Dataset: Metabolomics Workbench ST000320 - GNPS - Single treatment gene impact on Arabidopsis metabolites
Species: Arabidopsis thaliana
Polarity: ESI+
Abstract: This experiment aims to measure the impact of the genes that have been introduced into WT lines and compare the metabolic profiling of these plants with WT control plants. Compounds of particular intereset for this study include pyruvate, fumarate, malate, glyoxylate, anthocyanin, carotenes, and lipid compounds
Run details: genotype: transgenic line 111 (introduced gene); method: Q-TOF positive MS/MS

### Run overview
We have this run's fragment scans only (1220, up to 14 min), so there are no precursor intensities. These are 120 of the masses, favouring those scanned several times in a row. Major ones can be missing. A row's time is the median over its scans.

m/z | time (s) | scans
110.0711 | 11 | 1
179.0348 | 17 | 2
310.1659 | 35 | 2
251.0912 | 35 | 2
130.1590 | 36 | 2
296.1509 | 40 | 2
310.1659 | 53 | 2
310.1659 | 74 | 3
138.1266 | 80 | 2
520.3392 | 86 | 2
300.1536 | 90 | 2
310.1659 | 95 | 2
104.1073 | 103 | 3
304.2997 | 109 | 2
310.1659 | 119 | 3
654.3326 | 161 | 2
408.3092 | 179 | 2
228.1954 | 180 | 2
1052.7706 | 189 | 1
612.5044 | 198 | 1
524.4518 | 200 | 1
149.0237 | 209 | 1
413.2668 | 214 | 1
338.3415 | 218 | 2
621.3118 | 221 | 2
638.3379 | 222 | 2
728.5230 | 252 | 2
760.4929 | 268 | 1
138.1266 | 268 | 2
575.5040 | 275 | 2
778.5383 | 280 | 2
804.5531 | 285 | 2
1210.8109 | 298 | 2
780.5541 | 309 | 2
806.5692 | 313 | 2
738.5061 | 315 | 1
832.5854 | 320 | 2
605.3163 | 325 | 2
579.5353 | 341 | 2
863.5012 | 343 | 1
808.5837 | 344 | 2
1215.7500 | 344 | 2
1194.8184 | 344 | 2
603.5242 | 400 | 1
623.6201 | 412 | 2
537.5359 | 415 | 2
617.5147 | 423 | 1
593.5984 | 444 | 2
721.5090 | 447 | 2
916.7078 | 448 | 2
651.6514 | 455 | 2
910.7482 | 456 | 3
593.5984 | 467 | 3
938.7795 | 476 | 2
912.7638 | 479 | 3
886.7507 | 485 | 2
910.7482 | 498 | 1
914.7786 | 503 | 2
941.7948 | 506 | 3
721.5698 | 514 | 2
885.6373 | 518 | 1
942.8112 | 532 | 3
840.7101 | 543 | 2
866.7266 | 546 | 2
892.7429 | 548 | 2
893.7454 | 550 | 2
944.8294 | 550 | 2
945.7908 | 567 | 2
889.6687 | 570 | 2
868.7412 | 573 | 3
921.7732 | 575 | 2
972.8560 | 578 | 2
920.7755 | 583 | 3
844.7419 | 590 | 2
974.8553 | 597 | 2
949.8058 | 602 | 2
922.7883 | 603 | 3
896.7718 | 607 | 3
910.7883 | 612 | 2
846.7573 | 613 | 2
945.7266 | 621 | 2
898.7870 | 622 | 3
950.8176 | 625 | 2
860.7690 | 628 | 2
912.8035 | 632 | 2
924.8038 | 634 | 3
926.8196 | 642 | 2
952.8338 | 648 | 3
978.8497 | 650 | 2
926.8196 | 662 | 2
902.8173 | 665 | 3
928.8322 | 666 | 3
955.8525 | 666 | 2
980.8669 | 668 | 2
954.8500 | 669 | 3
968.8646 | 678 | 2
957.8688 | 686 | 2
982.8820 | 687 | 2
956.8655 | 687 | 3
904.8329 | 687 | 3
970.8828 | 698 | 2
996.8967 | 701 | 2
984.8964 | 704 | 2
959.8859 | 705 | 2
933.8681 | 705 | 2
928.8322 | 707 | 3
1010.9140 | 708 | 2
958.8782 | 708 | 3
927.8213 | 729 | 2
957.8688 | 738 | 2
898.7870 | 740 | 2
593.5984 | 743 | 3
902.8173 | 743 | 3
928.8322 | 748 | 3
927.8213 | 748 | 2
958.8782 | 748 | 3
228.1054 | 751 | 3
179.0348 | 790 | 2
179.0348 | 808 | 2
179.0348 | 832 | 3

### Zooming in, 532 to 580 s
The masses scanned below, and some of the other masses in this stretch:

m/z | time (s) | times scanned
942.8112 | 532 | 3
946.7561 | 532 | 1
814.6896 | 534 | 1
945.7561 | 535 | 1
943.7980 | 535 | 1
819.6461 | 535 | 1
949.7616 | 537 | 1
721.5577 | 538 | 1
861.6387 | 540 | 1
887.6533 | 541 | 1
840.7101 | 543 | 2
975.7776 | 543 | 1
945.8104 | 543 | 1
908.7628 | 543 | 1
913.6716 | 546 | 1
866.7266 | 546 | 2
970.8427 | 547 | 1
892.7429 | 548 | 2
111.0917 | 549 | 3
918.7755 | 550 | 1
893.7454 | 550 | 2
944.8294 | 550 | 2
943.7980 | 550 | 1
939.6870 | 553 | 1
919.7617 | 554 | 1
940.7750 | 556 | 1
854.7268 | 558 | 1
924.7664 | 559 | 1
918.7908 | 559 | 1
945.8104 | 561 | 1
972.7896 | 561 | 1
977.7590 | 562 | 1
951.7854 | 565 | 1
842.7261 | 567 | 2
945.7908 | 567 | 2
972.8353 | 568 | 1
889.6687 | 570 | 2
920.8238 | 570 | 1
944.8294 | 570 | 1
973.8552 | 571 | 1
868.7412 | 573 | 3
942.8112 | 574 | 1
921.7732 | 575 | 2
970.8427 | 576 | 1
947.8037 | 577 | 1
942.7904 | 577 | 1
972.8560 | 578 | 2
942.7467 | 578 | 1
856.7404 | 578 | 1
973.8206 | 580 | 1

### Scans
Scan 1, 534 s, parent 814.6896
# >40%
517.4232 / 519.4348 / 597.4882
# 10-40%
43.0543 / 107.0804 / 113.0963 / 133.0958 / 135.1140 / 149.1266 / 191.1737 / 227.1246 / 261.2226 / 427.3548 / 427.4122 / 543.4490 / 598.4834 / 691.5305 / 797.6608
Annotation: Ion formula C51H92NO6+; adduct and structure open.
Assigned peaks: m/z 43.0543 C3H7+; m/z 113.0963 C7H13O+; m/z 261.2226 C18H29O+; m/z 517.4232 C33H57O4+; m/z 597.4882 C39H65O4+; m/z 598.4834 C38H64NO4+

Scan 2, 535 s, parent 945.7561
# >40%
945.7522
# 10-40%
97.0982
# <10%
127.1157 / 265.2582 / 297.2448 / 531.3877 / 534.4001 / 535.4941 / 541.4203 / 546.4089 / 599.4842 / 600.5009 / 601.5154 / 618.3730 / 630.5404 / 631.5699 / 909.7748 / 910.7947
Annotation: Ion formula probably C59H102NaO7+. Another ion of the same compound would help confirm this.

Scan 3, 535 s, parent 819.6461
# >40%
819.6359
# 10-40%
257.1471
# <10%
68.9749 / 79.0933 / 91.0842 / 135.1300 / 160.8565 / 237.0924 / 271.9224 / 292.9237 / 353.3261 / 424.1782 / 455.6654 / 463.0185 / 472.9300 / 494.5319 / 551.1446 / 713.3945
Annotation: Ion formula probably C51H88NaO6+. Another ion of the same compound would help confirm this.

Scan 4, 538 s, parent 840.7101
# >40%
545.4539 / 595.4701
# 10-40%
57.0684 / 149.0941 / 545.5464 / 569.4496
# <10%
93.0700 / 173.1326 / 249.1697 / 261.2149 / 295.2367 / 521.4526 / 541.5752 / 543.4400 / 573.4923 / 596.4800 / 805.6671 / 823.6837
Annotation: [M+NH4]+ of TG 50:6, C53H90O6 (rule-based lipid annotation).
Assigned peaks: m/z 93.0700 C7H9+; m/z 173.1326 C13H17+; m/z 249.1697 C12H25O5+; m/z 543.4400 C35H59O4+; m/z 545.4539 C35H61O4+; m/z 573.4923 C37H65O4+; m/z 595.4701 C39H63O4+; m/z 805.6671 C53H89O5+ (loss of H2O + NH3); m/z 823.6837 C53H91O6+ (loss of NH3)

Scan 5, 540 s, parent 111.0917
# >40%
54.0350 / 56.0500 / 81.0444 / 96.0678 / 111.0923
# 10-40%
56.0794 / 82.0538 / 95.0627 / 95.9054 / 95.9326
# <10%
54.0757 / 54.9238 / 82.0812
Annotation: Ion formula C6H11N2+; adduct and structure open. Class: Azoles.
Assigned peaks: m/z 56.0500 C3H6N+ (loss of C3H5N); m/z 81.0444 C4H5N2+ (loss of C2H6); m/z 111.0923 C6H11N2+ (precursor)

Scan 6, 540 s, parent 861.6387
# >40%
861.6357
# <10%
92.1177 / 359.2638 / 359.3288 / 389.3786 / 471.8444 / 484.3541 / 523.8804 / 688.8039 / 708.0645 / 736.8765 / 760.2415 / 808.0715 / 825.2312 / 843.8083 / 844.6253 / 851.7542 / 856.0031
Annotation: Elutes with scan 4, and the two masses fit one molecule, C53H90O6, as [M+NH4]+ there and [M+K]+ here. So this ion is probably C53H90KO6+.

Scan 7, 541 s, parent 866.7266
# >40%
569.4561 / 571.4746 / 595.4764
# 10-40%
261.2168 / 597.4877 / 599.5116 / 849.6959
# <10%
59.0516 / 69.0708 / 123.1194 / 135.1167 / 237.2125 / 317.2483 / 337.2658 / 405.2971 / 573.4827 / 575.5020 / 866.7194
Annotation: Lipid: TG 52:7 (C55H92O6, [M+NH4]+).
Assigned peaks: m/z 69.0708 C5H9+; m/z 135.1167 C10H15+; m/z 317.2483 C21H33O2+; m/z 569.4561 C37H61O4+; m/z 571.4746 C37H63O4+; m/z 575.5020 C37H67O4+; m/z 595.4764 C39H63O4+; m/z 597.4877 C39H65O4+; m/z 849.6959 C55H93O6+ (loss of NH3); m/z 866.7194 C55H96NO6+ (precursor)

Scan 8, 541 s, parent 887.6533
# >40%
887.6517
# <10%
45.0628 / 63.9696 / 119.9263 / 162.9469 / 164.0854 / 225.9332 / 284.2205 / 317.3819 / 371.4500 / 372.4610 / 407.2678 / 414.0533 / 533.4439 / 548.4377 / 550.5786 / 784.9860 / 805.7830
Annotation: Elutes with scan 7, and together they fit one molecule, C55H92O6, as [M+NH4]+ there and [M+K]+ here. The ion is then C55H92KO6+.

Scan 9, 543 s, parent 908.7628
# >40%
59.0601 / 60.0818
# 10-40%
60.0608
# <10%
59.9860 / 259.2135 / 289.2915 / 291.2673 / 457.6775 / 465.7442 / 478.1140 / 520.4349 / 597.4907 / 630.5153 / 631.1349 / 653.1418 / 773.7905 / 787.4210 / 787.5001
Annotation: By mass alone: 60.0818 C3H10N+, 59.0601 C2H7N2+.

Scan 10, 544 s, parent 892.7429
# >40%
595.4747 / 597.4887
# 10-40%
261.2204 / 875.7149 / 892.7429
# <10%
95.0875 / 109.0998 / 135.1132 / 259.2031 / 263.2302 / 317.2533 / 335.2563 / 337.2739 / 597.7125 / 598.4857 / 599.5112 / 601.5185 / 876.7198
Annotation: Level 3: TG 54:8 | C57H94O6 | [M+NH4]+.
Assigned peaks: m/z 261.2204 C18H29O+; m/z 337.2739 C21H37O3+; m/z 595.4747 C39H63O4+; m/z 597.4887 C39H65O4+; m/z 598.4857 C38H64NO4+; m/z 875.7149 C57H95O6+ (loss of NH3); m/z 892.7429 C57H98NO6+ (precursor)

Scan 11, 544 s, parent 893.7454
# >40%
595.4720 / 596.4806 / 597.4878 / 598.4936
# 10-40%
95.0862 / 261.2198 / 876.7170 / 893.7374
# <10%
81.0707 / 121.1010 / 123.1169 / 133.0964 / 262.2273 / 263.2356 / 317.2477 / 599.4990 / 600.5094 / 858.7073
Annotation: Ion formula probably C57H98NO6+.

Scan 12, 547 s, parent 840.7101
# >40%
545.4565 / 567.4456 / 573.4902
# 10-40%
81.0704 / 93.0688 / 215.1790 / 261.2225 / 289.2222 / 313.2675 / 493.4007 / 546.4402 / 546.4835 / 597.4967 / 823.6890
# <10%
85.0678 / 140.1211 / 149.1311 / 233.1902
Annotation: Lipid: TG 50:6 (C53H90O6, [M+NH4]+).
Assigned peaks: m/z 81.0704 C6H9+; m/z 215.1790 C16H23+; m/z 233.1902 C16H25O+; m/z 261.2225 C18H29O+; m/z 545.4565 C35H61O4+; m/z 573.4902 C37H65O4+

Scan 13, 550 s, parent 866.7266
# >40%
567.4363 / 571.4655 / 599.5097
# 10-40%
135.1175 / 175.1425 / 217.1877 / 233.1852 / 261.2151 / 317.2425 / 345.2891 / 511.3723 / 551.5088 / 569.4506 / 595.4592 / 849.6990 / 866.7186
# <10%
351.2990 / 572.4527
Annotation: Ion formula C55H96NO6+; adduct and structure open. This scan alone may not settle the call.

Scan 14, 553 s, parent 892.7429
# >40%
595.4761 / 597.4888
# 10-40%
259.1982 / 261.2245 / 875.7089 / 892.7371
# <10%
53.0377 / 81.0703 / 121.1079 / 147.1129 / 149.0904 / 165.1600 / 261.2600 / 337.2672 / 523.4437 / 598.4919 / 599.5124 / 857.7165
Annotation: Level 3: TG 54:8 | C57H94O6 | [M+NH4]+.
Assigned peaks: m/z 53.0377 C4H5+; m/z 81.0703 C6H9+; m/z 595.4761 C39H63O4+; m/z 597.4888 C39H65O4+; m/z 875.7089 C57H95O6+ (loss of NH3); m/z 892.7371 C57H98NO6+ (precursor)

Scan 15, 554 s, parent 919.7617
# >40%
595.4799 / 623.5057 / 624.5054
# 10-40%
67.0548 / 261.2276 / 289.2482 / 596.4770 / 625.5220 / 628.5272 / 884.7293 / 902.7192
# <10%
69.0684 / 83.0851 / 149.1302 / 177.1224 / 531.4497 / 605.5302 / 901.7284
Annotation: By mass alone: 83.0851 C6H11+, 67.0548 C5H7+.

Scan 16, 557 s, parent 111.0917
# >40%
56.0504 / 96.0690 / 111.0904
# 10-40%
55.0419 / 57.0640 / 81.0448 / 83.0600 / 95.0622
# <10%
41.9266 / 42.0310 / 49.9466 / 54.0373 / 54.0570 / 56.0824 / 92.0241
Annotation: Ion formula C6H11N2+; adduct and structure open. Class: Azoles.
Assigned peaks: m/z 56.0504 C3H6N+ (loss of C3H5N); m/z 81.0448 C4H5N2+ (loss of C2H6); m/z 83.0600 C4H7N2+ (loss of C2H4)

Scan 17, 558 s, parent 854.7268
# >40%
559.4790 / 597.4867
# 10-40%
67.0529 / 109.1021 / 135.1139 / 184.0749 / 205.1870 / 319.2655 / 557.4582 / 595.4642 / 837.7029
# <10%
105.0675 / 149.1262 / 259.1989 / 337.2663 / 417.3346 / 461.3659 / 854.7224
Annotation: Ion formula C54H96NO6+; adduct and structure open.
Assigned peaks: m/z 109.1021 C8H13+; m/z 184.0749 C12H10NO+; m/z 319.2655 C21H35O2+; m/z 417.3346 C27H45O3+; m/z 557.4582 C36H61O4+; m/z 595.4642 C38H61NO4+•; m/z 597.4867 C39H65O4+; m/z 837.7029 C54H93O6+ (loss of NH3); m/z 854.7224 C54H96NO6+ (precursor)

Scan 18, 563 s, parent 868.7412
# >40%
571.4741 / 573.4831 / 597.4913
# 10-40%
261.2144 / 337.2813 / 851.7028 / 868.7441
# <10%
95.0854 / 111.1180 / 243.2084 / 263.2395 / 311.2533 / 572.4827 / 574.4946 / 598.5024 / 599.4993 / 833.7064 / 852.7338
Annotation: Ion formula C55H98NO6+; adduct and structure open. Class: Glycerolipids.
Assigned peaks: m/z 95.0854 C7H11+; m/z 571.4741 C37H63O4+; m/z 597.4913 C39H65O4+; m/z 598.5024 C35H68NO6+; m/z 833.7064 C55H93O5+ (loss of H2O + NH3); m/z 868.7441 C55H98NO6+ (precursor)

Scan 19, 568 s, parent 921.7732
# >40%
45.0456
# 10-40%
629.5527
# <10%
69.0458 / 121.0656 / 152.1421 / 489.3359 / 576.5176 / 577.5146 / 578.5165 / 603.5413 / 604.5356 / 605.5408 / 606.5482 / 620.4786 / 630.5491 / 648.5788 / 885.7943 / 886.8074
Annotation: Ion formula C59H102NO6+; adduct and structure open. The selected precursor is its M+1 isotope peak.

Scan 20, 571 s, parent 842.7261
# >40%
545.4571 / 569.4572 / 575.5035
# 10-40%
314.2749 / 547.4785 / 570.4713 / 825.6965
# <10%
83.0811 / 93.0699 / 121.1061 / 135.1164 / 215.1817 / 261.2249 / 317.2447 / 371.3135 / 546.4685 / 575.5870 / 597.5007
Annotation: triacylglycerol; TG 50:5; C53H92O6; [M+NH4]+.
Assigned peaks: m/z 93.0699 C7H9+; m/z 135.1164 C10H15+; m/z 545.4571 C35H61O4+; m/z 569.4572 C37H61O4+; m/z 570.4713 C33H64NO6+; m/z 575.5035 C37H67O4+; m/z 825.6965 C53H93O6+ (loss of NH3)

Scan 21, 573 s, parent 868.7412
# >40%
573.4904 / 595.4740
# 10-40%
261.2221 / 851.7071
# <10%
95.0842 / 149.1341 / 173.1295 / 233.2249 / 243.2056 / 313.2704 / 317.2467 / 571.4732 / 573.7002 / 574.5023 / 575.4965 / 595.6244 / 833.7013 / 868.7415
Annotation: Lipid: TG 52:6 (C55H94O6, [M+NH4]+).
Assigned peaks: m/z 261.2221 C18H29O+; m/z 317.2467 C21H33O2+; m/z 571.4732 C37H63O4+; m/z 573.4904 C37H65O4+; m/z 574.5023 C33H68NO6+; m/z 595.4740 C39H63O4+; m/z 868.7415 C55H98NO6+ (precursor)

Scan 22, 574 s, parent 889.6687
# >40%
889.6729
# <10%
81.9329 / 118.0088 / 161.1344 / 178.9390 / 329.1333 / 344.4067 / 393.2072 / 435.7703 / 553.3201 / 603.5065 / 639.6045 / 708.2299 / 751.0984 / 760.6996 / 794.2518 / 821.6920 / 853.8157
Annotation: Elutes with scan 21, and together they fit one molecule, C55H94O6, as [M+NH4]+ there and [M+K]+ here. The ion is then C55H94KO6+.

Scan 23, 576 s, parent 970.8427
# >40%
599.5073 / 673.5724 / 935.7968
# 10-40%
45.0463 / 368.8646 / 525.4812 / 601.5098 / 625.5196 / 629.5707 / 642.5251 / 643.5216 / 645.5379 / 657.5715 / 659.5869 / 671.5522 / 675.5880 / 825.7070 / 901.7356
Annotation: Ion formula probably C61H112NO7+.

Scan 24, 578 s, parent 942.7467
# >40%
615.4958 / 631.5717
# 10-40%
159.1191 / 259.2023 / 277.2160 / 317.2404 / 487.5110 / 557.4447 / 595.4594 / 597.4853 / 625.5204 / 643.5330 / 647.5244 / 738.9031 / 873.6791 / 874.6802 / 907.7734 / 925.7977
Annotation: Losses from the precursor: C5H8 to 874.6802.

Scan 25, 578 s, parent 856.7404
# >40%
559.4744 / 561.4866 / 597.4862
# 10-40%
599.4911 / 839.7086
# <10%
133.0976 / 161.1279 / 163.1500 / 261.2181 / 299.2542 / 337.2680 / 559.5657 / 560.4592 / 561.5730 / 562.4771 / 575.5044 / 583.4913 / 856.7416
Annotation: Ion formula C54H98NO6+; adduct and structure open.
Assigned peaks: m/z 559.4744 C36H63O4+; m/z 561.4866 C36H65O4+; m/z 575.5044 C37H67O4+; m/z 583.4913 C35H67O6+; m/z 597.4862 C39H65O4+; m/z 839.7086 C54H95O6+ (loss of NH3); m/z 856.7416 C54H98NO6+ (precursor)

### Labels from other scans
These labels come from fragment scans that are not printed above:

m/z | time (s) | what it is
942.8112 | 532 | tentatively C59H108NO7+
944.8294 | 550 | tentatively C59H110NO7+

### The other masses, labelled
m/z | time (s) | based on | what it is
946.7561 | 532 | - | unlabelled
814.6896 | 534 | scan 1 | C51H92NO6+
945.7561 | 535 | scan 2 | tentatively C59H102NaO7+
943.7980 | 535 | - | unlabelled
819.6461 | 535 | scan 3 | tentatively C51H88NaO6+
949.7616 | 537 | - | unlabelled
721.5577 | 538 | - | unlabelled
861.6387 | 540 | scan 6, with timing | probably [M+K]+ of the molecule that gives 840.7101 (TG 50:6)
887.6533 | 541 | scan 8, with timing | probably [M+K]+ of the molecule that gives 866.7266 (TG 52:7)
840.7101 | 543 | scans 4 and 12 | TG 50:6, C53H90O6 [M+NH4]+
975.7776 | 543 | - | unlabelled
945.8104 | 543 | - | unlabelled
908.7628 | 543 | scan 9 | unlabelled
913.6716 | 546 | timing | probably [M+K]+ of the molecule that gives 892.7429 (TG 54:8)
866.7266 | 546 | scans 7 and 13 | TG 52:7, C55H92O6 [M+NH4]+
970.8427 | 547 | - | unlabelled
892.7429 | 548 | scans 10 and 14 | TG 54:8, C57H94O6 [M+NH4]+
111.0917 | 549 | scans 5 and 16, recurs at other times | C6H11N2+ (perhaps background, or a peak's tail)
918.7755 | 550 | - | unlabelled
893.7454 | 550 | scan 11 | perhaps an isotope peak of C57H98NO6+
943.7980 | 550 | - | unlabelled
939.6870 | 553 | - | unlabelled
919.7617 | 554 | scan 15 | unlabelled
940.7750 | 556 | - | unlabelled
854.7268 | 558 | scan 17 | C54H96NO6+
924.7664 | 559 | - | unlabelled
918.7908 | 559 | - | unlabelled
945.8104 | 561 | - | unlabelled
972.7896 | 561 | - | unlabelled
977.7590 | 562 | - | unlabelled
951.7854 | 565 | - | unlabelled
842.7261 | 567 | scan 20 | TG 50:5, C53H92O6 [M+NH4]+
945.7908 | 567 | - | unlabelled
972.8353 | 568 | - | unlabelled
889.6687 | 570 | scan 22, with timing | probably [M+K]+ of the molecule that gives 868.7412 (TG 52:6)
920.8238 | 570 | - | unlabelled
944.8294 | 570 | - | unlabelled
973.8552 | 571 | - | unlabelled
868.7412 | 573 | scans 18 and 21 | TG 52:6, C55H94O6 [M+NH4]+
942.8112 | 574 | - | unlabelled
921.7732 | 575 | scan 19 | perhaps an isotope peak of C59H102NO6+
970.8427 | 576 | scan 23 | tentatively C61H112NO7+
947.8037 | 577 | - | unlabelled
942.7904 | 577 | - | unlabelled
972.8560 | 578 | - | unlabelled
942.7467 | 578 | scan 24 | unlabelled
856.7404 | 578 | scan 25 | C54H98NO6+
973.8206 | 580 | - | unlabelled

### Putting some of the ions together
- At 543 s, 2 masses probably come from one molecule, TG 50:6 (C53H90O6): 840.7101 [M+NH4]+ and 861.6387 [M+K]+.
- At 546 s, 2 masses probably come from one molecule, TG 52:7 (C55H92O6): 866.7266 [M+NH4]+ and 887.6533 [M+K]+.
- At 548 s, 2 masses probably come from one molecule, TG 54:8 (C57H94O6): 892.7429 [M+NH4]+ and 913.6716 [M+K]+.
- At 573 s, 2 masses probably come from one molecule, TG 52:6 (C55H94O6): 868.7412 [M+NH4]+ and 889.6687 [M+K]+.